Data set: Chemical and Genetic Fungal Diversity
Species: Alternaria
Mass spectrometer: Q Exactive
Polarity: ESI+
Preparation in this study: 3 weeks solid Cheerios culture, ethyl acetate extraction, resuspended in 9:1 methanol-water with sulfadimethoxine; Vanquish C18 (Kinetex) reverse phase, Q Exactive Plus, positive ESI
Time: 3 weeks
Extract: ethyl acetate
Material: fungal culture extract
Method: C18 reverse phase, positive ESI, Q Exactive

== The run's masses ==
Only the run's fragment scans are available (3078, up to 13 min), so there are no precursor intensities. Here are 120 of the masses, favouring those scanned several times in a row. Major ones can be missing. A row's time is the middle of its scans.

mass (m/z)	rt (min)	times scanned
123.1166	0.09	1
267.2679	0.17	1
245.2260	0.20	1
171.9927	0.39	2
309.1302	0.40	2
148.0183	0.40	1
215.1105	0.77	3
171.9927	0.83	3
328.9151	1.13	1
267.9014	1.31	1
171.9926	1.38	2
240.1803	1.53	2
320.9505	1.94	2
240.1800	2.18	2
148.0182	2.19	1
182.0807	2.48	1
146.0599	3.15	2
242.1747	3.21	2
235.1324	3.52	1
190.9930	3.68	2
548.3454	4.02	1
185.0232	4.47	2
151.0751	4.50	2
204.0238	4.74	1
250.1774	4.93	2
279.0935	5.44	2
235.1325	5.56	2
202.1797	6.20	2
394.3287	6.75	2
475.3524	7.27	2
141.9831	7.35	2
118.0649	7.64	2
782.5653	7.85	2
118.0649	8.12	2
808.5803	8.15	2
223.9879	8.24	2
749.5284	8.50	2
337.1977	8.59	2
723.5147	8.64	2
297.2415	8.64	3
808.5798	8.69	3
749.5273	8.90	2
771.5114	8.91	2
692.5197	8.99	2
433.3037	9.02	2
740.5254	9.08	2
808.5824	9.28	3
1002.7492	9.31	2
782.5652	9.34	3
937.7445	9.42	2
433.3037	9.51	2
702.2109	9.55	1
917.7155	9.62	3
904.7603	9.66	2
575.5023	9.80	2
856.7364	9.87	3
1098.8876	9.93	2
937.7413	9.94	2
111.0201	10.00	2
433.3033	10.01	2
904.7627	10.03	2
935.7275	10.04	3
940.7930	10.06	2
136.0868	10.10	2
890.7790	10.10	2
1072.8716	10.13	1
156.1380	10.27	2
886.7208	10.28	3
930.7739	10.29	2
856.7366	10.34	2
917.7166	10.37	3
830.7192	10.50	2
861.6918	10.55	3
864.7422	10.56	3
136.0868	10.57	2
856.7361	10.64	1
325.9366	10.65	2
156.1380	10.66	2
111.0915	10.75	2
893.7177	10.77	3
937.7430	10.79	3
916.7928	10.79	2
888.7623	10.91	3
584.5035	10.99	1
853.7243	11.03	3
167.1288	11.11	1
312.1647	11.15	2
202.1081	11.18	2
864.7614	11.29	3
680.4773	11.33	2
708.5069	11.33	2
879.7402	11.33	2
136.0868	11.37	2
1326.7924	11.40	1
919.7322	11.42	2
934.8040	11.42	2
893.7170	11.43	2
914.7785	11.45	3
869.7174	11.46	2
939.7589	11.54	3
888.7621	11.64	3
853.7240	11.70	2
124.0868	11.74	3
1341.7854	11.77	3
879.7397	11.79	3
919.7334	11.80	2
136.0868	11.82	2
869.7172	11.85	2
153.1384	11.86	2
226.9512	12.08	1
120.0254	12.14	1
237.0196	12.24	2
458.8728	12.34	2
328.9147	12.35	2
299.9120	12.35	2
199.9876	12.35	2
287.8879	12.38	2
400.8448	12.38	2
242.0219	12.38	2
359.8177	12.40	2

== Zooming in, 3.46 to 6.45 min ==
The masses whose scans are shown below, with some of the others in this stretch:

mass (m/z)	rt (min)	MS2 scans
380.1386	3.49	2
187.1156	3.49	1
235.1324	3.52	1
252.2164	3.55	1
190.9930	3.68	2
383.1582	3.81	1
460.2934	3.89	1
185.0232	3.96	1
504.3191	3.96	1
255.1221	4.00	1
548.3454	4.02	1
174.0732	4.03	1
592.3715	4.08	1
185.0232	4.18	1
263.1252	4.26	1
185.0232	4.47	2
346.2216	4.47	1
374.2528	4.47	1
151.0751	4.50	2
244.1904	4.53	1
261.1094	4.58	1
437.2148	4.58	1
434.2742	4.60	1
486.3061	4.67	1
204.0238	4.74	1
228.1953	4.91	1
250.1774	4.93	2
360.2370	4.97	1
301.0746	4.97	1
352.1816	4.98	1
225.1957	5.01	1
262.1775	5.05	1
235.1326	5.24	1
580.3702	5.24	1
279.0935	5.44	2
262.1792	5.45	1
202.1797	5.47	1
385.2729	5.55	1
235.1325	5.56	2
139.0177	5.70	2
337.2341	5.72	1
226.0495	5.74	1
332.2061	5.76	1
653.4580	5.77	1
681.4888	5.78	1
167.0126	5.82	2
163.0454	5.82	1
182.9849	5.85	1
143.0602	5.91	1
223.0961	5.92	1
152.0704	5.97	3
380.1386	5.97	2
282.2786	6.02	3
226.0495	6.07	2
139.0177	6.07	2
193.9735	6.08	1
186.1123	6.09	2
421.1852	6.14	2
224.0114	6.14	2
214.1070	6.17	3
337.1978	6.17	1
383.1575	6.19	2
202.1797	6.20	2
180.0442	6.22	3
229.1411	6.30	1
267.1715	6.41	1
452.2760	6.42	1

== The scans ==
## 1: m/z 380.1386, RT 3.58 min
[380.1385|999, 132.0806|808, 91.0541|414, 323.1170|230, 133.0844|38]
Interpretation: The ion is C24H18N3O2+. Class: Pyrimidodiazepines.
Peak formulas, by exact mass: 380.1385: C24H18N3O2+ (precursor) | 323.1170: C22H15N2O+ loss of C2H3NO | 132.0806: C9H10N+ | 91.0541: C7H7+

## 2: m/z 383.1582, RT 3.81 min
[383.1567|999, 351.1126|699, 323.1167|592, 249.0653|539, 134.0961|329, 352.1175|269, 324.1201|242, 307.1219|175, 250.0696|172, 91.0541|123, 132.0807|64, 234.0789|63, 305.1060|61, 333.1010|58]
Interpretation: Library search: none. No formula scored well. Low-mass fragments fit 134.0961 C9H12N+, 132.0807 C9H10N+, 91.0541 C7H7+. Commonly read as 91.0541 (benzyl or tropylium), though other structures fit.

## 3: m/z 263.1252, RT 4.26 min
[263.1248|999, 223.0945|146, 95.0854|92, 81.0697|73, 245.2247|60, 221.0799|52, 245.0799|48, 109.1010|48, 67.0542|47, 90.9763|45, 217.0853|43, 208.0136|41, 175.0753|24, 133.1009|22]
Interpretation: The ion is C13H20NaO4+. Another ion of the same compound would help confirm this.
Peak formulas, by exact mass: 263.1248: C13H20NaO4+ (precursor) | 223.0945: C10H16NaO4+ loss of C3H4 | 175.0753: C11H11O2+ | 133.1009: C10H13+ | 109.1010: C8H13+ | 95.0854: C7H11+ | 81.0697: C6H9+ | 67.0542: C5H7+

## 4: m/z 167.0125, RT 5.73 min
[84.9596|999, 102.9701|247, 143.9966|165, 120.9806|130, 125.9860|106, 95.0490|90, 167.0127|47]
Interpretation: Reads as inorganic or metal-containing ion.

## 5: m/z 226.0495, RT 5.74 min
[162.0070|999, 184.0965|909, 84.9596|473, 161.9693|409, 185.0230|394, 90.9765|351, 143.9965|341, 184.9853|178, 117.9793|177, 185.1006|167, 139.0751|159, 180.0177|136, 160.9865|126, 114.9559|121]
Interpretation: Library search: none. No formula scored well.

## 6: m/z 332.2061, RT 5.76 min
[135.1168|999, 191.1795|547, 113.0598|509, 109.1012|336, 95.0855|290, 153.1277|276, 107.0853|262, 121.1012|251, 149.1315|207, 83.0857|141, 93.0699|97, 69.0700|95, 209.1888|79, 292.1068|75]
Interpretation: Tentative composition C16H30NO6+.
Peak formulas, by exact mass: 209.1888: C14H25O+ | 191.1795: C14H23+ | 153.1277: C10H17O+ | 149.1315: C11H17+ | 135.1168: C10H15+ | 121.1012: C9H13+ | 113.0598: C6H9O2+ | 109.1012: C8H13+ | 107.0853: C8H11+ | 95.0855: C7H11+ | 93.0699: C7H9+ | 83.0857: C6H11+ | 69.0700: C5H9+

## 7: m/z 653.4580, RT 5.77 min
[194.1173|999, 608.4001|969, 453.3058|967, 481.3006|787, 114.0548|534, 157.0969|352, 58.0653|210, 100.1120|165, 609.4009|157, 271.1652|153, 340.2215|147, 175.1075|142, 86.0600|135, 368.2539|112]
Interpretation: Tentative composition C33H61N6O7+.
Peak formulas, by exact mass: 608.4001: C31H54N5O7+ loss of C2H7N | 481.3006: C24H41N4O6+ | 453.3058: C23H41N4O5+ | 368.2539: C19H34N3O4+ | 194.1173: C11H16NO2+ | 175.1075: C7H15N2O3+ | 157.0969: C7H13N2O2+ | 114.0548: C5H8NO2+ | 100.1120: C6H14N+ | 86.0600: C4H8NO+ | 58.0653: C3H8N+

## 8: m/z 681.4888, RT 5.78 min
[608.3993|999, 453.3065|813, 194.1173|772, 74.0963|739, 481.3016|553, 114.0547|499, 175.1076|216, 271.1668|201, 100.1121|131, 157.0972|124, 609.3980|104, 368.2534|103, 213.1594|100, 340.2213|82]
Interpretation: Tentative composition C35H65N6O7+.
Peak formulas, by exact mass: 609.3980: C30H53N6O7+ loss of C5H12 | 608.3993: C31H54N5O7+ loss of C4H11N | 481.3016: C24H41N4O6+ | 453.3065: C23H41N4O5+ | 368.2534: C19H34N3O4+ | 271.1668: C14H19N6+ | 213.1594: C11H21N2O2+ | 194.1173: C11H16NO2+ | 175.1076: C7H15N2O3+ | 157.0972: C7H13N2O2+ | 114.0547: C5H8NO2+ | 100.1121: C6H14N+ | 74.0963: C4H12N+

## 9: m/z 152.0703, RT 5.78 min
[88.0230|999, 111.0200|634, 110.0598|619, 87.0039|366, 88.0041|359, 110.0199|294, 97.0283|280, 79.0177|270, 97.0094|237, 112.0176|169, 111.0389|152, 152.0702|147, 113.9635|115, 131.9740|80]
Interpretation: Likely formula C8H9NO2 ([M+H]+, ion C8H10NO2+). Some main peaks are unassigned, so the spectrum may be mixed.

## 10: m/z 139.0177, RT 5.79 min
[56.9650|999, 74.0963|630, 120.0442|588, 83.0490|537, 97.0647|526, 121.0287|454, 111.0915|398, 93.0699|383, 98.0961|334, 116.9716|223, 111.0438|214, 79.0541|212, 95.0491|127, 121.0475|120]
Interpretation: Reads as calcium adduct ion (CaC4H7N2O+). A better scan would help confirm this.

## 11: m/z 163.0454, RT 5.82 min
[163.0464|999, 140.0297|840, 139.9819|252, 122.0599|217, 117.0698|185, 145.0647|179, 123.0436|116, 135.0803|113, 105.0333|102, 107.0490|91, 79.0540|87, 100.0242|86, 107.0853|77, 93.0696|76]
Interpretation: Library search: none. No formula scored well. Low-mass fragments fit 117.0698 C9H9+.

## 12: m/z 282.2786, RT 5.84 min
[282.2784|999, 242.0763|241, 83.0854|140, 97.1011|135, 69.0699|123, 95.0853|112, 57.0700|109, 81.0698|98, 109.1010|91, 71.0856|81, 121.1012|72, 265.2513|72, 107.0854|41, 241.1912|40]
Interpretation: The ion is C18H36NO+. Class: Fatty Acyls.
Peak formulas, by exact mass: 282.2784: C18H36NO+ (precursor) | 265.2513: C18H33O+ loss of NH3 | 121.1012: C9H13+ | 109.1010: C8H13+ | 107.0854: C8H11+ | 97.1011: C7H13+ | 95.0853: C7H11+ | 83.0854: C6H11+ | 81.0698: C6H9+ | 71.0856: C5H11+ | 69.0699: C5H9+ | 57.0700: C4H9+

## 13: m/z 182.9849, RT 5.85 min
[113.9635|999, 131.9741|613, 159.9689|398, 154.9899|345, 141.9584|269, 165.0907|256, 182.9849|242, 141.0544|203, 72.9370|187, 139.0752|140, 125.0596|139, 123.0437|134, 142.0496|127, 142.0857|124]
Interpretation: Reads as iron adduct ion (FeC5H7N2O2+). A better scan would help confirm this.

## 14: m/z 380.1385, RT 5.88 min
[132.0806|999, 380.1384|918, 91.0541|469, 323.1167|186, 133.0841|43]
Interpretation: [M+H]+ of C24H17N3O2, probably Benzomalvin B, CN1C(=O)c2ccccc2-n2c(nc3ccccc3c2=O)C1=Cc1ccccc1. Class: Pyrimidodiazepines.
Peak formulas, by exact mass: 380.1384: C24H18N3O2+ (precursor) | 323.1167: C22H15N2O+ loss of C2H3NO | 132.0806: C9H10N+ | 91.0541: C7H7+ benzyl/tropylium
Chance of each structure for C24H17N3O2 [M+H]+: Benzomalvin B, CN1C(=O)c2ccccc2-n2c(nc3ccccc3c2=O)C1=Cc1ccccc1, p=73% | not listed, p=27%

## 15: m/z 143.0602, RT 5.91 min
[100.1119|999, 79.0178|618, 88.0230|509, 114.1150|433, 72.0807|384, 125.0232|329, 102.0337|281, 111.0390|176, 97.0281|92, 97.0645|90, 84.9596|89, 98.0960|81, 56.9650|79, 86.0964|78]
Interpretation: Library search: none. No formula scored well. Low-mass fragments fit 102.0337 C7H4N+.

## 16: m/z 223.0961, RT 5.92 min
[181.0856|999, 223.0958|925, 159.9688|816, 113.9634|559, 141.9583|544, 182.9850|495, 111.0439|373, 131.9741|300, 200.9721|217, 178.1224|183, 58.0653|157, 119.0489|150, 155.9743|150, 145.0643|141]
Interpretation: Likely formula C12H14O4 ([M+H]+, ion C12H15O4+). Some main peaks are unassigned, so the spectrum may be mixed.

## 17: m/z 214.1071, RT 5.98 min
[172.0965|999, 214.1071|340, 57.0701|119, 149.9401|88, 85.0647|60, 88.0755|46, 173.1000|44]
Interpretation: Likely formula C10H15NO4 ([M+H]+, ion C10H16NO4+).
Peak formulas, by exact mass: 214.1071: C10H16NO4+ (precursor) | 172.0965: C8H14NO3+ loss of C2H2O | 88.0755: C4H10NO+ | 85.0647: C5H9O+ | 57.0701: C4H9+

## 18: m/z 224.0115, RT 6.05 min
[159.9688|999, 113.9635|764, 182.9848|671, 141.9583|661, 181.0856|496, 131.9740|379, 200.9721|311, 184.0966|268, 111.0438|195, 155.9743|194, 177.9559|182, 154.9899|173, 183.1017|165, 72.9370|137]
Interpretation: Reads as iron adduct ion (FeC7H10N3O2+).

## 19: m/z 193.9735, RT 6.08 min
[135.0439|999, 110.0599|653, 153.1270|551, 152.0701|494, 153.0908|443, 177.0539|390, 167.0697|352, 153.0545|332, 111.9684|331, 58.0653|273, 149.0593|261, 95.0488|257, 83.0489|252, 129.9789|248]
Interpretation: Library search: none. No formula scored well.

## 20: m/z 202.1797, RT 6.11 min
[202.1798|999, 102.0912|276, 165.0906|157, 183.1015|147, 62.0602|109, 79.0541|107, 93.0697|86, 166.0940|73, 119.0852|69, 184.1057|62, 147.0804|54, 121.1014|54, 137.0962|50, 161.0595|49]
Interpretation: Tentative composition C11H24NO2+.
Peak formulas, by exact mass: 202.1798: C11H24NO2+ (precursor) | 121.1014: C9H13+ | 93.0697: C7H9+ | 79.0541: C6H7+

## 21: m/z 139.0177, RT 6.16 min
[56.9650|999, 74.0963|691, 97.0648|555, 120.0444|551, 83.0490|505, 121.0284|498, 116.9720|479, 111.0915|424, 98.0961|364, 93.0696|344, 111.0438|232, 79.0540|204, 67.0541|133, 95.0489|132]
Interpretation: Reads as calcium adduct ion (CaC4H7N2O+). A better scan would help confirm this.

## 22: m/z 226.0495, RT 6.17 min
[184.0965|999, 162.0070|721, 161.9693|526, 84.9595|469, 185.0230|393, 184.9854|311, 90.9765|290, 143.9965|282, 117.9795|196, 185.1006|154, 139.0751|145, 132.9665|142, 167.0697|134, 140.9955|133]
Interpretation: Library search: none. No formula scored well.

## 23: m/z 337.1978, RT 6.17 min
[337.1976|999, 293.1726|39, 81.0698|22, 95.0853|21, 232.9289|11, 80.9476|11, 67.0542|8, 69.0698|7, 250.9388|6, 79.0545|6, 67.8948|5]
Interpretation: Tentative composition C15H25N6O3+. A better scan would help confirm this.

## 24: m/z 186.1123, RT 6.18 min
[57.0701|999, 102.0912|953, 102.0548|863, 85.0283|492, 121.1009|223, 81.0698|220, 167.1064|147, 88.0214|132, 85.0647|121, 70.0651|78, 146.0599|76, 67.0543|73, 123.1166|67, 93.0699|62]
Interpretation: Likely formula C9H15NO3 ([M+H]+, ion C9H16NO3+).
Peak formulas, by exact mass: 102.0912: C5H12NO+ loss of C4H4O2 | 102.0548: C4H8NO2+ loss of C5H8O | 93.0699: C7H9+ loss of C2H7NO3 | 85.0647: C5H9O+ | 85.0283: C4H5O2+ | 81.0698: C6H9+ | 70.0651: C4H8N+ | 67.0543: C5H7+ | 57.0701: C4H9+
Chance of each structure for C9H15NO3 [M+H]+: CC(=O)CC(=O)NC(=O)CC(C)C (in silico), p=7% | 2-methyl-N-(3-oxobutanoyl)butanamide, CCC(C)C(=O)NC(=O)CC(C)=O, p=6% | N-(3-oxobutanoyl)pentanamide, CCCCC(=O)NC(=O)CC(C)=O, p=4% | not listed, p=83%

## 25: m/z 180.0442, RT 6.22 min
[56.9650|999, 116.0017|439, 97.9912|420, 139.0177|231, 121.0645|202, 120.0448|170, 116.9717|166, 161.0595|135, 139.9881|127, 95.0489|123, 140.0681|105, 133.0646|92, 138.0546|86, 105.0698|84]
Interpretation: Reads as calcium adduct ion (CaC6H10N3O+). A better scan would help confirm this.

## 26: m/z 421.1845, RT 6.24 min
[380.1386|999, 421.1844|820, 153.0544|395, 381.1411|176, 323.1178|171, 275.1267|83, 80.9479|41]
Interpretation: Likely formula C22H28O8 ([M+H]+, ion C22H29O8+). Some main peaks are unassigned, so the spectrum may be mixed.

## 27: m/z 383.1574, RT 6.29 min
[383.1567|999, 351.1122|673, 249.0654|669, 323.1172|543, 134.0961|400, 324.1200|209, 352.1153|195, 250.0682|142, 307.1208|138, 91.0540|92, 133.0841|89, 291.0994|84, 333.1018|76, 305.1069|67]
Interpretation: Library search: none. No formula scored well. Low-mass fragments fit 134.0961 C9H12N+, 91.0540 C7H7+.

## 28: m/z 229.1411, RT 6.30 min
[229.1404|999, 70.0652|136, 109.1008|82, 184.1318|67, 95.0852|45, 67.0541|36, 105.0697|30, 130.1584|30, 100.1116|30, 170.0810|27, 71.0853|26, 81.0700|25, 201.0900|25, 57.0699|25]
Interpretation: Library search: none. No formula scored well. Low-mass fragments fit 170.0810 C8H12NO3+, 109.1008 C8H13+, 100.1116 C6H14N+, 71.0853 C5H11+, 70.0652 C4H8N+, 57.0699 C4H9+. Commonly read as 70.0652 (proline immonium), though other structures fit.

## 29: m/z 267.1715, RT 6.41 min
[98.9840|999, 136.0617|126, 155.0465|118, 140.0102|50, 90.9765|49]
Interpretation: Likely formula C12H27O4P ([M+H]+, ion C12H28O4P+). Class: Organic phosphoric acids and derivatives.
Peak formulas, by exact mass: 155.0465: C4H12O4P+ | 98.9840: H4O4P+

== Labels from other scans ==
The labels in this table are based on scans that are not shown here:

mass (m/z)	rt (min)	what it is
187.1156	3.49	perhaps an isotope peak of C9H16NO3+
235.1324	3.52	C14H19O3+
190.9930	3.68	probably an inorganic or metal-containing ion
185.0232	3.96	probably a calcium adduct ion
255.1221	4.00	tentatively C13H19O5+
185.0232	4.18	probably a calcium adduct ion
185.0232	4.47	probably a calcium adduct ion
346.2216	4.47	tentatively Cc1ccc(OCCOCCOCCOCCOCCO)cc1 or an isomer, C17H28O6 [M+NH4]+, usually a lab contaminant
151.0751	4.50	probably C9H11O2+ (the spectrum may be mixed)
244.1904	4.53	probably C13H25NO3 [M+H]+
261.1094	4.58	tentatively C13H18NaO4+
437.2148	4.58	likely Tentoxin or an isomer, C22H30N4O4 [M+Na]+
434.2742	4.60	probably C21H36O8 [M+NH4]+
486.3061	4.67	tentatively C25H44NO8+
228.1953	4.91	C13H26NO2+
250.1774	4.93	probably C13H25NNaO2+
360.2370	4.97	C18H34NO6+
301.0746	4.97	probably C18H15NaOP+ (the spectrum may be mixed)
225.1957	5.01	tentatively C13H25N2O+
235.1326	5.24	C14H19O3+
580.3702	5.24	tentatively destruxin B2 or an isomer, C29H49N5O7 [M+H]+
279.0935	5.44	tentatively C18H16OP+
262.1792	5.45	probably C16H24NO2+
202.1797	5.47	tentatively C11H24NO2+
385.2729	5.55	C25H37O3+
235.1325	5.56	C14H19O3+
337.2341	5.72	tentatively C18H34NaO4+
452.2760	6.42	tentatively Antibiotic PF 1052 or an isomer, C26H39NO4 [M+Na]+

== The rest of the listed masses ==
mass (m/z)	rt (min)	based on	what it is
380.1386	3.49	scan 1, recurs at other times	C24H18N3O2+ (perhaps background, or a peak's tail)
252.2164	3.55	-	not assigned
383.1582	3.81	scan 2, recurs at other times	not assigned (perhaps background, or a peak's tail)
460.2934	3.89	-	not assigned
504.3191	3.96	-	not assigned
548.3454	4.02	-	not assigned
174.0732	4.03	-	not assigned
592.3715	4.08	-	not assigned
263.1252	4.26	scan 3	probably C13H20NaO4+
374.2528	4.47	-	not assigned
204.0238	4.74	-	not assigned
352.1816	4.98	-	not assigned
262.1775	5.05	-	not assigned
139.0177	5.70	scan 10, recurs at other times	probably a calcium adduct ion (perhaps background, or a peak's tail)
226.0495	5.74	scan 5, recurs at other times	not assigned (perhaps background, or a peak's tail)
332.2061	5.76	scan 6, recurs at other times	tentatively C16H30NO6+ (perhaps background, or a peak's tail)
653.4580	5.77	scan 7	tentatively C33H61N6O7+
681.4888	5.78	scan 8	tentatively C35H65N6O7+
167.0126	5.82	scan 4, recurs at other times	probably an inorganic or metal-containing ion (perhaps background, or a peak's tail)
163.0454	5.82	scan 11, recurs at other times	not assigned (perhaps background, or a peak's tail)
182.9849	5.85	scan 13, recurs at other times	probably an iron adduct ion (perhaps background, or a peak's tail)
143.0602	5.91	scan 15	not assigned
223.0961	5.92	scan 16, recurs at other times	probably C12H14O4 [M+H]+ (the spectrum may be mixed) (perhaps background, or a peak's tail)
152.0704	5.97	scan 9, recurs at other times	probably C8H9NO2 [M+H]+ (the spectrum may be mixed) (perhaps background, or a peak's tail)
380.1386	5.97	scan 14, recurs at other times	likely Benzomalvin B, C24H17N3O2 [M+H]+ (perhaps background, or a peak's tail)
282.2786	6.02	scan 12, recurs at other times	C18H36NO+ (perhaps background, or a peak's tail)
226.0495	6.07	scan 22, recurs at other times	not assigned (perhaps background, or a peak's tail)
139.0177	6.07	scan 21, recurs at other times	probably a calcium adduct ion (perhaps background, or a peak's tail)
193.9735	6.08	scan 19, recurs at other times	not assigned (perhaps background, or a peak's tail)
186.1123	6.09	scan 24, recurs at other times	probably C9H15NO3 [M+H]+ (perhaps background, or a peak's tail)
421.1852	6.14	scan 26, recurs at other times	probably C22H28O8 [M+H]+ (the spectrum may be mixed) (perhaps background, or a peak's tail)
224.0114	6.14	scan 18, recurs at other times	probably an iron adduct ion (perhaps background, or a peak's tail)
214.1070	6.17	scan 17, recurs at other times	probably C10H15NO4 [M+H]+ (perhaps background, or a peak's tail)
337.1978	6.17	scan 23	tentatively C15H25N6O3+
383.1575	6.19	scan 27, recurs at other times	not assigned (perhaps background, or a peak's tail)
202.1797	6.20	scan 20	tentatively C11H24NO2+
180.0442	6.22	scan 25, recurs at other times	probably a calcium adduct ion (perhaps background, or a peak's tail)
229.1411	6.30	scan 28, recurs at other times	not assigned (perhaps background, or a peak's tail)
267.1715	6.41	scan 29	probably C12H27O4P [M+H]+